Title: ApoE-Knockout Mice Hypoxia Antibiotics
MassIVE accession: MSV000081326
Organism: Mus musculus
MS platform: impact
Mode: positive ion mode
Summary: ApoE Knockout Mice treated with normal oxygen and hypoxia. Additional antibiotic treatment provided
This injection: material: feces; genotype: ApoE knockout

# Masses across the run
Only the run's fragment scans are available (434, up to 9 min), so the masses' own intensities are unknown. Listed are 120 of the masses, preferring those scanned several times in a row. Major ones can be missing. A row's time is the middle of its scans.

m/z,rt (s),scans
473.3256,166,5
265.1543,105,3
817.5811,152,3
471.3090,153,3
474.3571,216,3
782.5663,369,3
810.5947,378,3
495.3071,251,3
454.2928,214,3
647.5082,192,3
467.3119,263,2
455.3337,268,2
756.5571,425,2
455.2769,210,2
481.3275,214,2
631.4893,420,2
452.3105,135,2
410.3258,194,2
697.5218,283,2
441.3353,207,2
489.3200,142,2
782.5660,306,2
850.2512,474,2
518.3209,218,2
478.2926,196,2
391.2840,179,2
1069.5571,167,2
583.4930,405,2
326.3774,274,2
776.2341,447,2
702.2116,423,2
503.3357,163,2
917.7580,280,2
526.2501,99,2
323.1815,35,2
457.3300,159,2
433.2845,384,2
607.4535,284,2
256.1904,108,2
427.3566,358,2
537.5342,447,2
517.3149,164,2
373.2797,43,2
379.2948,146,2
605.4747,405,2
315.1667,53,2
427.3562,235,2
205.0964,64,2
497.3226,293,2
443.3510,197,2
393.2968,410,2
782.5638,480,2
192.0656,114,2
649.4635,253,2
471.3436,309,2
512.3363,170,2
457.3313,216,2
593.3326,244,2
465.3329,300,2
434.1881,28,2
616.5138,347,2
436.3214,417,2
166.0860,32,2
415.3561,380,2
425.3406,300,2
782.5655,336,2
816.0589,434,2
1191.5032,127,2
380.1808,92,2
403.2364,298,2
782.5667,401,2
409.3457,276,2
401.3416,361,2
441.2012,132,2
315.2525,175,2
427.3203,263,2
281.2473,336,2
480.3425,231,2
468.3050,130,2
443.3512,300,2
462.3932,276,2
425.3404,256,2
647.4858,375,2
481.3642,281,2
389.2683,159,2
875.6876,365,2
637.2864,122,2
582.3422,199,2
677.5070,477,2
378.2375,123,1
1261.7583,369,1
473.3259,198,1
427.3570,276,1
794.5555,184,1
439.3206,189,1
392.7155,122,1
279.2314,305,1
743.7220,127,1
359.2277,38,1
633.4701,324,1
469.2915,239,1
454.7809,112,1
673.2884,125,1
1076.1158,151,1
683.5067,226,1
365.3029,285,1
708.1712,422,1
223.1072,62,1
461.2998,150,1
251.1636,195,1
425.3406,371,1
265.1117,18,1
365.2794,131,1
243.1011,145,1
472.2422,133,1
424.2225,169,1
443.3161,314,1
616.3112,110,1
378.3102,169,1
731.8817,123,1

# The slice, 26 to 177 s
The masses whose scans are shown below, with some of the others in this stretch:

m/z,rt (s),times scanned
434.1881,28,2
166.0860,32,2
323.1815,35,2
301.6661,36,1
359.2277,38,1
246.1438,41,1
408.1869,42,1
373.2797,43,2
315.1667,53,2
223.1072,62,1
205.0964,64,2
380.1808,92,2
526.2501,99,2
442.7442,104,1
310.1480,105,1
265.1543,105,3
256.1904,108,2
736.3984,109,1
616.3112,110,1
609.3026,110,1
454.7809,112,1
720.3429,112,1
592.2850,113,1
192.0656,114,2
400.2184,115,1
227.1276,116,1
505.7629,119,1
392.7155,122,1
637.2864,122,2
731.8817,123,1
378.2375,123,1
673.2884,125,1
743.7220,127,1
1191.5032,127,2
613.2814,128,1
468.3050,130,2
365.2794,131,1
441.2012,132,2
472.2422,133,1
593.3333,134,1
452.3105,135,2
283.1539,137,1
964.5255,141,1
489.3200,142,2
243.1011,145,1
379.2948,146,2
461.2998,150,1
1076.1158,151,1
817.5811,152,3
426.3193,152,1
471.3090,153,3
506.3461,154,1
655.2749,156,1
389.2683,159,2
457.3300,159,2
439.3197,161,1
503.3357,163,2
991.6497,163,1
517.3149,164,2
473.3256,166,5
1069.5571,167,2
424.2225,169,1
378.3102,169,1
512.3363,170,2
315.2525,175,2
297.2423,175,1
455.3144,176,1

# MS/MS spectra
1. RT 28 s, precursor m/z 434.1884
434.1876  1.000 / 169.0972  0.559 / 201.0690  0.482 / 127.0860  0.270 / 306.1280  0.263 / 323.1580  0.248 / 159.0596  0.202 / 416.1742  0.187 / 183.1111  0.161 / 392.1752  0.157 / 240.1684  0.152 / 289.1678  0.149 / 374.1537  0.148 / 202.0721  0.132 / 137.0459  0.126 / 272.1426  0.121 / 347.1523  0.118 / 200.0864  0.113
C17H32N5O4S2+; most likely C17H31N5O4S2 as [M+H]+. No structure assigned. A better scan would help confirm this.
Peaks:
434.1876 C17H32N5O4S2+ precursor
392.1752 C15H30N5O3S2+
374.1537 C16H28N3O3S2+
347.1523 C17H23N4O2S+
306.1280 C12H24N3O2S2+
289.1678 C12H25N4O2S+
240.1684 C12H22N3O2+
169.0972 C8H13N2O2+
137.0459 C5H5N4O+
127.0860 C6H11N2O+

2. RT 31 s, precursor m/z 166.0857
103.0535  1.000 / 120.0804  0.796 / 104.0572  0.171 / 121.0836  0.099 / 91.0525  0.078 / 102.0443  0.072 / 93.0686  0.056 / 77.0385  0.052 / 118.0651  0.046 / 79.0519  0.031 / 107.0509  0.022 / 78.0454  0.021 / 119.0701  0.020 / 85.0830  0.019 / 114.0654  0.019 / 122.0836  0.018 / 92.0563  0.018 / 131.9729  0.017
[M+H]+ of C9H11NO2; best candidate, uncertain: Phenylalanine, NC(Cc1ccccc1)C(=O)O.
Peaks:
120.0804 C8H10N+
118.0651 C8H8N+
103.0535 C8H7+
93.0686 C7H9+
77.0385 C6H5+
Ranked candidates for C9H11NO2 [M+H]+:
Phenylalanine, NC(Cc1ccccc1)C(=O)O: 0.67
not listed: 0.33

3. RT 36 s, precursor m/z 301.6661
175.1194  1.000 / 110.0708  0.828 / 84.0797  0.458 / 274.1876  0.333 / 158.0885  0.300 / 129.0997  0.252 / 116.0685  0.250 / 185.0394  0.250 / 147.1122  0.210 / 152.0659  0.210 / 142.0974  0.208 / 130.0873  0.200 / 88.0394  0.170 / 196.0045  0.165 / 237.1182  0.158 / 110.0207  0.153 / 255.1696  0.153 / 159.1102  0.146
Low-mass fragments fit 88.0394 C3H6NO2+, 84.0797 C5H10N+.

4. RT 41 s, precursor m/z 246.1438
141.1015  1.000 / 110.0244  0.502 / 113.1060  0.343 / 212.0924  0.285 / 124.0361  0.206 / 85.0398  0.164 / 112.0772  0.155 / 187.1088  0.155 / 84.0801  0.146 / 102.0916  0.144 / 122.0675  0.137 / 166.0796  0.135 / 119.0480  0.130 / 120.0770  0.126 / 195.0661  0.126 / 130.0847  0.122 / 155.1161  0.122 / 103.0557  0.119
Low-mass fragments fit 113.1060 C6H13N2+, 102.0916 C5H12NO+, 85.0398 C3H5N2O+, 84.0801 C5H10N+.

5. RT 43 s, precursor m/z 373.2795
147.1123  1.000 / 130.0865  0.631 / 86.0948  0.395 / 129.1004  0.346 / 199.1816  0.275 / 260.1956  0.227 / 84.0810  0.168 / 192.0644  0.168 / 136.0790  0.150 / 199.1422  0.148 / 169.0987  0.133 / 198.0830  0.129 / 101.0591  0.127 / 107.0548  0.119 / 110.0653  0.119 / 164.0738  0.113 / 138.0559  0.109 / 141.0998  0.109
Likely isoleucylisoleucyllysine, CCC(C)C(N)C(=O)NC(C(=O)NC(CCCCN)C(=O)O)C(C)CC or a close isomer (C18H36N4O4, [M+H]+).
Peaks:
260.1956 C12H26N3O3+
199.1422 C10H19N2O2+
192.0644 C10H10NO3+
147.1123 C6H15N2O2+
130.0865 C6H12NO2+
101.0591 C5H9O2+
84.0810 C5H10N+
Ranked candidates for C18H36N4O4 [M+H]+:
isoleucylisoleucyllysine, CCC(C)C(N)C(=O)NC(C(=O)NC(CCCCN)C(=O)O)C(C)CC: 0.39
isoleucylleucyllysine, CCC(C)C(N)C(=O)NC(CC(C)C)C(=O)NC(CCCCN)C(=O)O: 0.12
leucylisoleucyllysine, CCC(C)C(NC(=O)C(N)CC(C)C)C(=O)NC(CCCCN)C(=O)O: 0.07
Ile-Lys-Ile, CCC(C)C(N)C(=O)NC(CCCCN)C(=O)NC(C(=O)O)C(C)CC: 0.06
LLK, CC(C)CC(N)C(=O)NC(CC(C)C)C(=O)NC(CCCCN)C(=O)O: 0.05
not listed: 0.31

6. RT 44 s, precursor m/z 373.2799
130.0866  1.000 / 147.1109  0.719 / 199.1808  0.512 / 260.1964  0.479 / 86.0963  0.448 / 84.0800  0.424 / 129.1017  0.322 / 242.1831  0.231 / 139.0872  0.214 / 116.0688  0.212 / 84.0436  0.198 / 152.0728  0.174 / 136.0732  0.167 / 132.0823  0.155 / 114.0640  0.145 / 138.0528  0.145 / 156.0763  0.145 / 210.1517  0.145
Likely isoleucylisoleucyllysine, CCC(C)C(N)C(=O)NC(C(=O)NC(CCCCN)C(=O)O)C(C)CC or a close isomer (C18H36N4O4, [M+H]+).

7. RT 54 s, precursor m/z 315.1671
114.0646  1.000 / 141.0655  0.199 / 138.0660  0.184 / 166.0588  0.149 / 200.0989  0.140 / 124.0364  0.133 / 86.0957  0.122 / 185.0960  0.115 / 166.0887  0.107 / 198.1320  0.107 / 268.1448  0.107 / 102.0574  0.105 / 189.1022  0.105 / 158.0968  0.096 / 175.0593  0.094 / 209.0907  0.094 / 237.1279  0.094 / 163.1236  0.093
Low-mass fragments fit 141.0655 C6H9N2O2+, 86.0957 C5H12N+.

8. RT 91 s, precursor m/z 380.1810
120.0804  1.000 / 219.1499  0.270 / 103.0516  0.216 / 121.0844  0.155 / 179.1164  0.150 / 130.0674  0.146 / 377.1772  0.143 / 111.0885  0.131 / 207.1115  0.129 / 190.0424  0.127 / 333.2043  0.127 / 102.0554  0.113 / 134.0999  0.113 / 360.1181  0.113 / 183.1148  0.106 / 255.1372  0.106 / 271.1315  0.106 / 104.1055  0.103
Ion formula probably C18H26N3O6+.

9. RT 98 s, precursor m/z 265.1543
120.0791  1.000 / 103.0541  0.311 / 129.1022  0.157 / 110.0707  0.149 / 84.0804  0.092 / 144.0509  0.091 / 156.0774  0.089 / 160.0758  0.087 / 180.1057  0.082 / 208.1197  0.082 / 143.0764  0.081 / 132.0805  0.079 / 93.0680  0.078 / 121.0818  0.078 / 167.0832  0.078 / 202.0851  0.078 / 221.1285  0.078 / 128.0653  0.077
C14H21N2O3+; most likely C14H20N2O3 as [M+H]+. No structure assigned.

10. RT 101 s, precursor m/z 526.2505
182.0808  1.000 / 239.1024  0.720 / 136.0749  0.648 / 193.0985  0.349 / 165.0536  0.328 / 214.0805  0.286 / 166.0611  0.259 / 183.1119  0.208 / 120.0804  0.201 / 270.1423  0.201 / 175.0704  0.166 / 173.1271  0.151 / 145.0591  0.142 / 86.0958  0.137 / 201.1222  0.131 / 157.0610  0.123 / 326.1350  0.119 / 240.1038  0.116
Low-mass fragments fit 120.0804 C8H10N+, 86.0958 C5H12N+.

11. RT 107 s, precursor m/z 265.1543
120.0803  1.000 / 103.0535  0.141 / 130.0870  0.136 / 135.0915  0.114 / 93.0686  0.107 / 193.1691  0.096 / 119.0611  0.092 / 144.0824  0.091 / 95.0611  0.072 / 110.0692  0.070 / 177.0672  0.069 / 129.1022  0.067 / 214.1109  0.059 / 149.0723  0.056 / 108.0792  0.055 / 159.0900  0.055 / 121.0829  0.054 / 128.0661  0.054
C14H21N2O3+; most likely C14H20N2O3 as [M+H]+. No structure assigned.
Peaks:
193.1691 C12H21N2+
135.0915 C8H11N2+
129.1022 C6H13N2O+
120.0803 C8H10N+
103.0535 C8H7+
93.0686 C7H9+

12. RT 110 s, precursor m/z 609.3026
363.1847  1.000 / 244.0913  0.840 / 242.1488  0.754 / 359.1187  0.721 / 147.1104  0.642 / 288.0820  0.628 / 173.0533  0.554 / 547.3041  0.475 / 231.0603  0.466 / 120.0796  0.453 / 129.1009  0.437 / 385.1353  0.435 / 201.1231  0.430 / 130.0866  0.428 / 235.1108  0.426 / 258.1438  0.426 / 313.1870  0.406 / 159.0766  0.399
Low-mass fragments fit 120.0796 C8H10N+.

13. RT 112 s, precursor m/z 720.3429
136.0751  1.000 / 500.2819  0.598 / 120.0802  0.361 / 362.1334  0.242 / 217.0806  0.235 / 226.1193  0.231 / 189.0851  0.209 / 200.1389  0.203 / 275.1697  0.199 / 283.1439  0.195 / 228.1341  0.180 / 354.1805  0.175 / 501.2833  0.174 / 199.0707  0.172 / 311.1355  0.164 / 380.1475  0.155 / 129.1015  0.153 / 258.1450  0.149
Low-mass fragments fit 136.0751 C8H10NO+, 120.0802 C8H10N+.

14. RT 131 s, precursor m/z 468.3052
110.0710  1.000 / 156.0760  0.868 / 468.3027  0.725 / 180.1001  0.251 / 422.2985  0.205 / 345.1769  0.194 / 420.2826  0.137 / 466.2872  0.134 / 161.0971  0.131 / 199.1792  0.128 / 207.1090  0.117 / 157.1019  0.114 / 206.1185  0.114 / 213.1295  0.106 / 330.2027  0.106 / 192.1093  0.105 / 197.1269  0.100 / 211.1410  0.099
Ion formula probably C24H42N3O6+. A better scan would help confirm this.
Peaks:
468.3027 C24H42N3O6+ precursor
422.2985 C23H40N3O4+
420.2826 C23H38N3O4+
199.1792 C11H23N2O+
197.1269 C10H17N2O2+
156.0760 C6H10N3O2+
110.0710 C5H8N3+

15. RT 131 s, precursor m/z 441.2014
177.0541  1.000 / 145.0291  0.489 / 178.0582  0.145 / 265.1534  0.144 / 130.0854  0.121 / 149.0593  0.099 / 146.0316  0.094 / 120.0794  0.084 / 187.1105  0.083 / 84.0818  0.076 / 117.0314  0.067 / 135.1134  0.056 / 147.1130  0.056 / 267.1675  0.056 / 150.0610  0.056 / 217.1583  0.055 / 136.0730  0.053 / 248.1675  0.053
[M+H]+ of C24H28N2O6; a weak lead is Diferuloyl putrescine, COc1cc(C=CC(=O)NCCCCNC(=O)C=Cc2ccc(O)c(OC)c2)ccc1O or something close to it.
Peaks:
265.1534 C14H21N2O3+
217.1583 C15H21O+
187.1105 C13H15O+
177.0541 C10H9O3+
149.0593 C9H9O2+
147.1130 C6H15N2O2+
130.0854 C6H12NO2+
120.0794 C8H10N+
Ranked candidates for C24H28N2O6 [M+H]+:
Diferuloyl putrescine, COc1cc(C=CC(=O)NCCCCNC(=O)C=Cc2ccc(O)c(OC)c2)ccc1O: 0.45
not listed: 0.55

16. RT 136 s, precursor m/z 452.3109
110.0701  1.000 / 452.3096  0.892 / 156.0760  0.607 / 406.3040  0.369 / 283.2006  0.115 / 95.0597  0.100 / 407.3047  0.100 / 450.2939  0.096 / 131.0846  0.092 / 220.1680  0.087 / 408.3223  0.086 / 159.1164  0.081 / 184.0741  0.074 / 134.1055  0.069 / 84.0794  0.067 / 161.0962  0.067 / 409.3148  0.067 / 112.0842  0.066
C24H42N3O5+; most likely C24H41N3O5 as [M+H]+. No structure assigned.
Peaks:
452.3096 C24H42N3O5+ precursor
408.3223 C23H42N3O3+
406.3040 C23H40N3O3+
283.2006 C15H27N2O3+
220.1680 C14H22NO+
161.0962 C11H13O+
159.1164 C12H15+
156.0760 C6H10N3O2+
131.0846 C10H11+
110.0701 C5H8N3+
95.0597 C5H7N2+
84.0794 C5H10N+
Ranked candidates for C24H41N3O5 [M+H]+:
O=C(O)CCCCCCCCCCCCCCCCC(=O)NC(Cc1cnc[nH]1)C(=O)O (in silico): 0.14
O=C(CCCCCCCC1OC1CCCCCCCCO)NC(Cc1cnc[nH]1)C(=O)O (in silico): 0.06
not listed: 0.80

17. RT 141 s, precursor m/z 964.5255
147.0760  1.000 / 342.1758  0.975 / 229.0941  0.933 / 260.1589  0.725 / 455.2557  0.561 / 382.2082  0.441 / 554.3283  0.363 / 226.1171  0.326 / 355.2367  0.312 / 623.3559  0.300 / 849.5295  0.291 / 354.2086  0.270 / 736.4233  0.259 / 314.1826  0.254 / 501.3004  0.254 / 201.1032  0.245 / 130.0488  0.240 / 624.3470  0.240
Low-mass fragments fit 147.0760 C5H11N2O3+, 130.0488 C5H8NO3+.

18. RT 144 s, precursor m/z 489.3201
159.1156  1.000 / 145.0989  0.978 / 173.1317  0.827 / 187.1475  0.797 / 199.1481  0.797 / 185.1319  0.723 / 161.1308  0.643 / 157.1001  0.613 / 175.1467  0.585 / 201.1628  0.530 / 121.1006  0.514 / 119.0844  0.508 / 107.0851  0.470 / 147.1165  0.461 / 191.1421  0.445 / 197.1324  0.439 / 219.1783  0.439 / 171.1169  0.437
Ion formula probably C29H45O6+.
Peaks:
201.1628 C15H21+
199.1481 C15H19+
197.1324 C15H17+
191.1421 C13H19O+
187.1475 C14H19+
185.1319 C14H17+
175.1467 C13H19+
173.1317 C13H17+
171.1169 C13H15+
161.1308 C12H17+
159.1156 C12H15+
157.1001 C12H13+
147.1165 C11H15+
121.1006 C9H13+
119.0844 C9H11+
107.0851 C8H11+

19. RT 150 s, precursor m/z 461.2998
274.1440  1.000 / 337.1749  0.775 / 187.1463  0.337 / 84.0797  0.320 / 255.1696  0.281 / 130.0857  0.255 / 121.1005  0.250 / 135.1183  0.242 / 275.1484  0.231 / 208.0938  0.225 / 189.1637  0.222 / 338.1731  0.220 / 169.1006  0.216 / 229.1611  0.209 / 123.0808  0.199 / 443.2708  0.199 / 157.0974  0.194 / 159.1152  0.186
Low-mass fragments fit 169.1006 C13H13+, 130.0857 C6H12NO2+, 121.1005 C9H13+, 84.0797 C5H10N+.

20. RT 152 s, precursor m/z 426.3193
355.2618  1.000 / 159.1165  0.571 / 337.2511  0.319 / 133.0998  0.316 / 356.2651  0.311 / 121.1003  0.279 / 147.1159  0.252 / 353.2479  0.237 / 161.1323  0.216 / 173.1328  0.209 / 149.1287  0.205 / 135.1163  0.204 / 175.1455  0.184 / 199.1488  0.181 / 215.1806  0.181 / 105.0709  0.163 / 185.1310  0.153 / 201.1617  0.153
[M+NH4]+ of C24H40O5; best candidate, uncertain: Muricholic acid, CC(CCC(=O)O)C1CCC2C3C(O)C(O)C4CC(O)CCC4(C)C3CCC12C.
Peaks:
355.2618 C24H35O2+
337.2511 C24H33O+
185.1310 C14H17+
161.1323 C12H17+
159.1165 C12H15+
147.1159 C11H15+
135.1163 C10H15+
133.0998 C10H13+
121.1003 C9H13+
Ranked candidates for C24H40O5 [M+NH4]+:
Muricholic acid, CC(CCC(=O)O)C1CCC2C3C(O)C(O)C4CC(O)CCC4(C)C3CCC12C: 0.70
CC(CCC(=O)O)C1CCC2C3C(O)CC4CC(O)CCC4(C)C3C(O)CC12C: 0.05
not listed: 0.25

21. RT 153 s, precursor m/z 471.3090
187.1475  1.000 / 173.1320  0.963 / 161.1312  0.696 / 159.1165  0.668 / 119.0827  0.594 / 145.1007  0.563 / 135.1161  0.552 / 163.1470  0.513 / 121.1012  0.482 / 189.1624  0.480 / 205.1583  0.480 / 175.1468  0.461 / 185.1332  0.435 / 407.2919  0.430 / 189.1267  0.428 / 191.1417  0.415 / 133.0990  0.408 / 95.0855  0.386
Ion formula probably C29H43O5+.
Peaks:
407.2919 C28H39O2+
205.1583 C14H21O+
191.1417 C13H19O+
189.1624 C14H21+
189.1267 C13H17O+
187.1475 C14H19+
175.1468 C13H19+
173.1320 C13H17+
163.1470 C12H19+
161.1312 C12H17+
159.1165 C12H15+
145.1007 C11H13+
135.1161 C10H15+
121.1012 C9H13+
95.0855 C7H11+

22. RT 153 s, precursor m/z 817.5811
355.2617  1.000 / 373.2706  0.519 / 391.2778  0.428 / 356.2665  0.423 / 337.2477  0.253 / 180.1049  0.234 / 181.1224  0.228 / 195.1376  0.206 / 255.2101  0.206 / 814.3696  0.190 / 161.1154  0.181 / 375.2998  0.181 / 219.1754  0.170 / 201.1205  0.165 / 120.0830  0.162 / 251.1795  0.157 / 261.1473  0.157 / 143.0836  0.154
Comes out with scan 20, and the two masses fit one molecule, C24H40O5, as [M+NH4]+ there and [2M+H]+ here. That would make the ion C48H81O10+.

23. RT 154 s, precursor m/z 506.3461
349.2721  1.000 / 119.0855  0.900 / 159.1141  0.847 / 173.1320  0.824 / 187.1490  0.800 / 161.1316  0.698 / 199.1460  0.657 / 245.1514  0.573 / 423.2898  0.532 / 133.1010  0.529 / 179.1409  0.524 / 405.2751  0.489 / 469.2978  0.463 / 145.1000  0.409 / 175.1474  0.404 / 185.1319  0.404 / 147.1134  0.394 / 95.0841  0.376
Ion formula probably C29H48NO6+.
Peaks:
405.2751 C28H37O2+
349.2721 C22H37O3+
245.1514 C16H21O2+
185.1319 C14H17+
175.1474 C13H19+
173.1320 C13H17+
161.1316 C12H17+
145.1000 C11H13+
133.1010 C10H13+
119.0855 C9H11+

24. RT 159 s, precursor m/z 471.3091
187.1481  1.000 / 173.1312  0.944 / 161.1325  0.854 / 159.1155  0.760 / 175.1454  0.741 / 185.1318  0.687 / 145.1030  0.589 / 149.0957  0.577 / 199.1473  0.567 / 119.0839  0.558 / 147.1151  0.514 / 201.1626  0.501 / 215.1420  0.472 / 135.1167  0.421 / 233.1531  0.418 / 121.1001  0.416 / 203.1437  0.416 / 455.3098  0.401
C29H43O5+; most likely C29H42O5 as [M+H]+. No structure assigned. A better scan would help confirm this.
Peaks:
233.1531 C15H21O2+
215.1420 C15H19O+
201.1626 C15H21+
199.1473 C15H19+
187.1481 C14H19+
185.1318 C14H17+
173.1312 C13H17+
161.1325 C12H17+
159.1155 C12H15+
149.0957 C10H13O+
135.1167 C10H15+
121.1001 C9H13+

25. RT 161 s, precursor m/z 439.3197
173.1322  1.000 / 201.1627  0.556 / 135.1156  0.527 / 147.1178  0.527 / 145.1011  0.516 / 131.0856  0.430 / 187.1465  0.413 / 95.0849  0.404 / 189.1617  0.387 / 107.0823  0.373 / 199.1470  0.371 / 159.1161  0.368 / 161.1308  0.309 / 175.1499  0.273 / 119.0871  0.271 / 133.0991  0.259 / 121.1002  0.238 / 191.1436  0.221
Composition C29H43O3+; not identified further.
Peaks:
201.1627 C15H21+
199.1470 C15H19+
187.1465 C14H19+
173.1322 C13H17+
161.1308 C12H17+
159.1161 C12H15+
145.1011 C11H13+
135.1156 C10H15+
131.0856 C10H11+
121.1002 C9H13+
95.0849 C7H11+

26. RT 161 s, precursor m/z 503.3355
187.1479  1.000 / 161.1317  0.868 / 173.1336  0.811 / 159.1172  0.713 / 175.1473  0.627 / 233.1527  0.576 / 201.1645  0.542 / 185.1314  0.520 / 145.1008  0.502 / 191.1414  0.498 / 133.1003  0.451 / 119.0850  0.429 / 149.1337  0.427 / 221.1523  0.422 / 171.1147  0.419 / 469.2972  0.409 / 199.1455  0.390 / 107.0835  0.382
Composition C30H47O6+; not identified further. Likely class: Prenol lipids.
Peaks:
233.1527 C15H21O2+
221.1523 C14H21O2+
191.1414 C13H19O+
187.1479 C14H19+
185.1314 C14H17+
175.1473 C13H19+
161.1317 C12H17+
145.1008 C11H13+
133.1003 C10H13+
119.0850 C9H11+

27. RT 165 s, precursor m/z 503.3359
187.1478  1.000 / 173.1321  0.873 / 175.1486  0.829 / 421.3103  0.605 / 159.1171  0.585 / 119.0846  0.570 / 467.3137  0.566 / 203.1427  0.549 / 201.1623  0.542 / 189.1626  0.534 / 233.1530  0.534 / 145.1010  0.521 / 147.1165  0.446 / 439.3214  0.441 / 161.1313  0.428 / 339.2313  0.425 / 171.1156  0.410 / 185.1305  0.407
Likely ilexgeninA, CC1CCC2(C(=O)O)CCC3(C)C(=CCC4C5(C)CCC(O)C(C)(C(=O)O)C5CCC43C)C2C1(C)O or a close isomer (C30H46O6, [M+H]+). Likely class: Prenol lipids.
Peaks:
467.3137 C30H43O4+
421.3103 C29H41O2+
339.2313 C23H31O2+
233.1530 C15H21O2+
203.1427 C14H19O+
201.1623 C15H21+
189.1626 C14H21+
187.1478 C14H19+
173.1321 C13H17+
171.1156 C13H15+
161.1313 C12H17+
159.1171 C12H15+
147.1165 C11H15+
145.1010 C11H13+
119.0846 C9H11+
Ranked candidates for C30H46O6 [M+H]+:
ilexgeninA, CC1CCC2(C(=O)O)CCC3(C)C(=CCC4C5(C)CCC(O)C(C)(C(=O)O)C5CCC43C)C2C1(C)O: 0.11
16-Hydroxygypsogenic acid, CC1(C)CCC2(C(=O)O)C(O)CC3(C)C(=CCC4C5(C)CCC(O)C(C)(C(=O)O)C5CCC43C)C2C1: 0.05
not listed: 0.84

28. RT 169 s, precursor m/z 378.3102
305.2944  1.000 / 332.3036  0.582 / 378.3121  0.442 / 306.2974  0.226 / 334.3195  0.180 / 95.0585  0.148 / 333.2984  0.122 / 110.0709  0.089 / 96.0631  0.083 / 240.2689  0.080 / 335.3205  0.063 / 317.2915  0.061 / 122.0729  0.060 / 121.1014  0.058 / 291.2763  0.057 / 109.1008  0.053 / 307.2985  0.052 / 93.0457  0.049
C22H40N3O2+; most likely C22H39N3O2 as [M+H]+. No structure assigned.
Peaks:
378.3121 C22H40N3O2+ precursor
334.3195 C21H40N3+
332.3036 C21H38N3+
305.2944 C20H37N2+
121.1014 C9H13+
110.0709 C5H8N3+
109.1008 C8H13+
Ranked candidates for C22H39N3O2 [M+H]+:
CCCCCCCCCCCCCCCC1NC(C(=O)O)Cc2[nH]cnc21 (in silico): 0.19
not listed: 0.81

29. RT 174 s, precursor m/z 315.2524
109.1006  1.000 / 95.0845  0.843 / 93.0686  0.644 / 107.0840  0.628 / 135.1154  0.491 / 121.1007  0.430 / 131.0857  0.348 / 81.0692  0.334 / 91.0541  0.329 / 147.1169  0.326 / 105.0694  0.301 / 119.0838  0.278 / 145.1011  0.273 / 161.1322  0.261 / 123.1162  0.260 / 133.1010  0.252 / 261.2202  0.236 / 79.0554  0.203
C18H35O4+; most likely C18H34O4 as [M+H]+. No structure assigned.
Peaks:
261.2202 C18H29O+
161.1322 C12H17+
147.1169 C11H15+
145.1011 C11H13+
135.1154 C10H15+
133.1010 C10H13+
131.0857 C10H11+
123.1162 C9H15+
121.1007 C9H13+
109.1006 C8H13+
105.0694 C8H9+
95.0845 C7H11+
93.0686 C7H9+
91.0541 C7H7+
81.0692 C6H9+
Ranked candidates for C18H34O4 [M+H]+:
18-hydroxy-(9,10)-epoxy-octadecanoate, O=C(O)CCCCCCCC1OC1CCCCCCCCO: 0.11
not listed: 0.89

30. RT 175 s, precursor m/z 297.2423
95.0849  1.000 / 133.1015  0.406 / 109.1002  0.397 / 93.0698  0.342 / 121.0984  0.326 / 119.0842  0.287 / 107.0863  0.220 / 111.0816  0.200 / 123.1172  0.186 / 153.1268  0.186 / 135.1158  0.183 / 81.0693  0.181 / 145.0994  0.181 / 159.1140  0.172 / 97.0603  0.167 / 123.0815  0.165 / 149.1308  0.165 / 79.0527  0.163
Elutes with scan 29, and the two masses fit one molecule, C18H34O4, as [M+H]+ there and [M+H-H2O]+ here. That would make the ion C18H33O3+.
Peaks:
153.1268 C10H17O+
149.1308 C11H17+
135.1158 C10H15+
133.1015 C10H13+
123.1172 C9H15+
119.0842 C9H11+
109.1002 C8H13+
95.0849 C7H11+
93.0698 C7H9+
81.0693 C6H9+

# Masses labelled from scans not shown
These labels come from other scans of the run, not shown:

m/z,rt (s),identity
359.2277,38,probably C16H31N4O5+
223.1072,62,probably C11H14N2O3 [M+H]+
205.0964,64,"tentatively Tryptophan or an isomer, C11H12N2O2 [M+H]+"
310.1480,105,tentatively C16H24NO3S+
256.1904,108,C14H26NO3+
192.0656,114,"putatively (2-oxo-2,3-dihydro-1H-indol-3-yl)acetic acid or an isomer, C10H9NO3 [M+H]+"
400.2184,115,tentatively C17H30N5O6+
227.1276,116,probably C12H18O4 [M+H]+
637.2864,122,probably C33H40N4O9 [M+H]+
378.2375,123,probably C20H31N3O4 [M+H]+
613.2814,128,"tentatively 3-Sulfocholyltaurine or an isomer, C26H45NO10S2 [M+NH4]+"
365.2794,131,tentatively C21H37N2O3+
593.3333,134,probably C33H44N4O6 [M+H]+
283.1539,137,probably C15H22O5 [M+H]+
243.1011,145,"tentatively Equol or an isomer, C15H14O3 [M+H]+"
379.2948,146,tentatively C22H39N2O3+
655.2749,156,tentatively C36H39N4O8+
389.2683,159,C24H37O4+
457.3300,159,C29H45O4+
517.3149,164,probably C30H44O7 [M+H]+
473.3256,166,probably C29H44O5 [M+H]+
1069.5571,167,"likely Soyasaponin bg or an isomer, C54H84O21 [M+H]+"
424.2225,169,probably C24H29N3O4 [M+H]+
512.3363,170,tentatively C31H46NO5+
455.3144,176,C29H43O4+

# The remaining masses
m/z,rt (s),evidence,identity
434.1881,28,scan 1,probably C17H31N5O4S2 [M+H]+
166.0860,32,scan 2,"tentatively Phenylalanine, C9H11NO2 [M+H]+"
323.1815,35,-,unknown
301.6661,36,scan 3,unknown
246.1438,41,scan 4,unknown
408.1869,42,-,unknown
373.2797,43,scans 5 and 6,"likely isoleucylisoleucyllysine or an isomer, C18H36N4O4 [M+H]+"
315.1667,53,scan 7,unknown
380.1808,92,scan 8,tentatively C18H26N3O6+
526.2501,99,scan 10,unknown
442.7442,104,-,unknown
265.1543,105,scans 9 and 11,probably C14H20N2O3 [M+H]+
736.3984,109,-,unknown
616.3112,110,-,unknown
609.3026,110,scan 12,unknown
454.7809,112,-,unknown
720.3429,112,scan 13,unknown
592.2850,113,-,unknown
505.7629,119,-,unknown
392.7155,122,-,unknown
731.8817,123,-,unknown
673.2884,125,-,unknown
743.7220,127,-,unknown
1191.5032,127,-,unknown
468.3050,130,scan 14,tentatively C24H42N3O6+
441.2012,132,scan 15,"tentatively Diferuloyl putrescine or an isomer, C24H28N2O6 [M+H]+"
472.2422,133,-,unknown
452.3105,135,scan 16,probably C24H41N3O5 [M+H]+
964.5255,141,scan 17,unknown
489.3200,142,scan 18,tentatively C29H45O6+
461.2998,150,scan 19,unknown
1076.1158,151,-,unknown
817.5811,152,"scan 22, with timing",probably [2M+H]+ of the molecule that gives 426.3193 (tentatively Muricholic acid)
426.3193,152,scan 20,"tentatively Muricholic acid, C24H40O5 [M+NH4]+"
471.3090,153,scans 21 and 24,probably C29H42O5 [M+H]+
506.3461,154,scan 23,tentatively C29H48NO6+
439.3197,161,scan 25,C29H43O3+
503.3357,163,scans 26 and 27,"likely ilexgeninA or an isomer, C30H46O6 [M+H]+"
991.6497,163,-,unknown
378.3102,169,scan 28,probably C22H39N3O2 [M+H]+
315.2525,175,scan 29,probably C18H34O4 [M+H]+
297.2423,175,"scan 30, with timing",probably [M+H-H2O]+ of the molecule that gives 315.2525 (C18H34O4)

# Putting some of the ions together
- At 152 s, 2 masses probably come from one molecule, tentatively Muricholic acid (C24H40O5): 426.3193 [M+NH4]+ and 817.5811 [2M+H]+.
- At 175 s, 2 masses probably come from one molecule, C18H34O4: 315.2525 [M+H]+ and 297.2423 [M+H-H2O]+.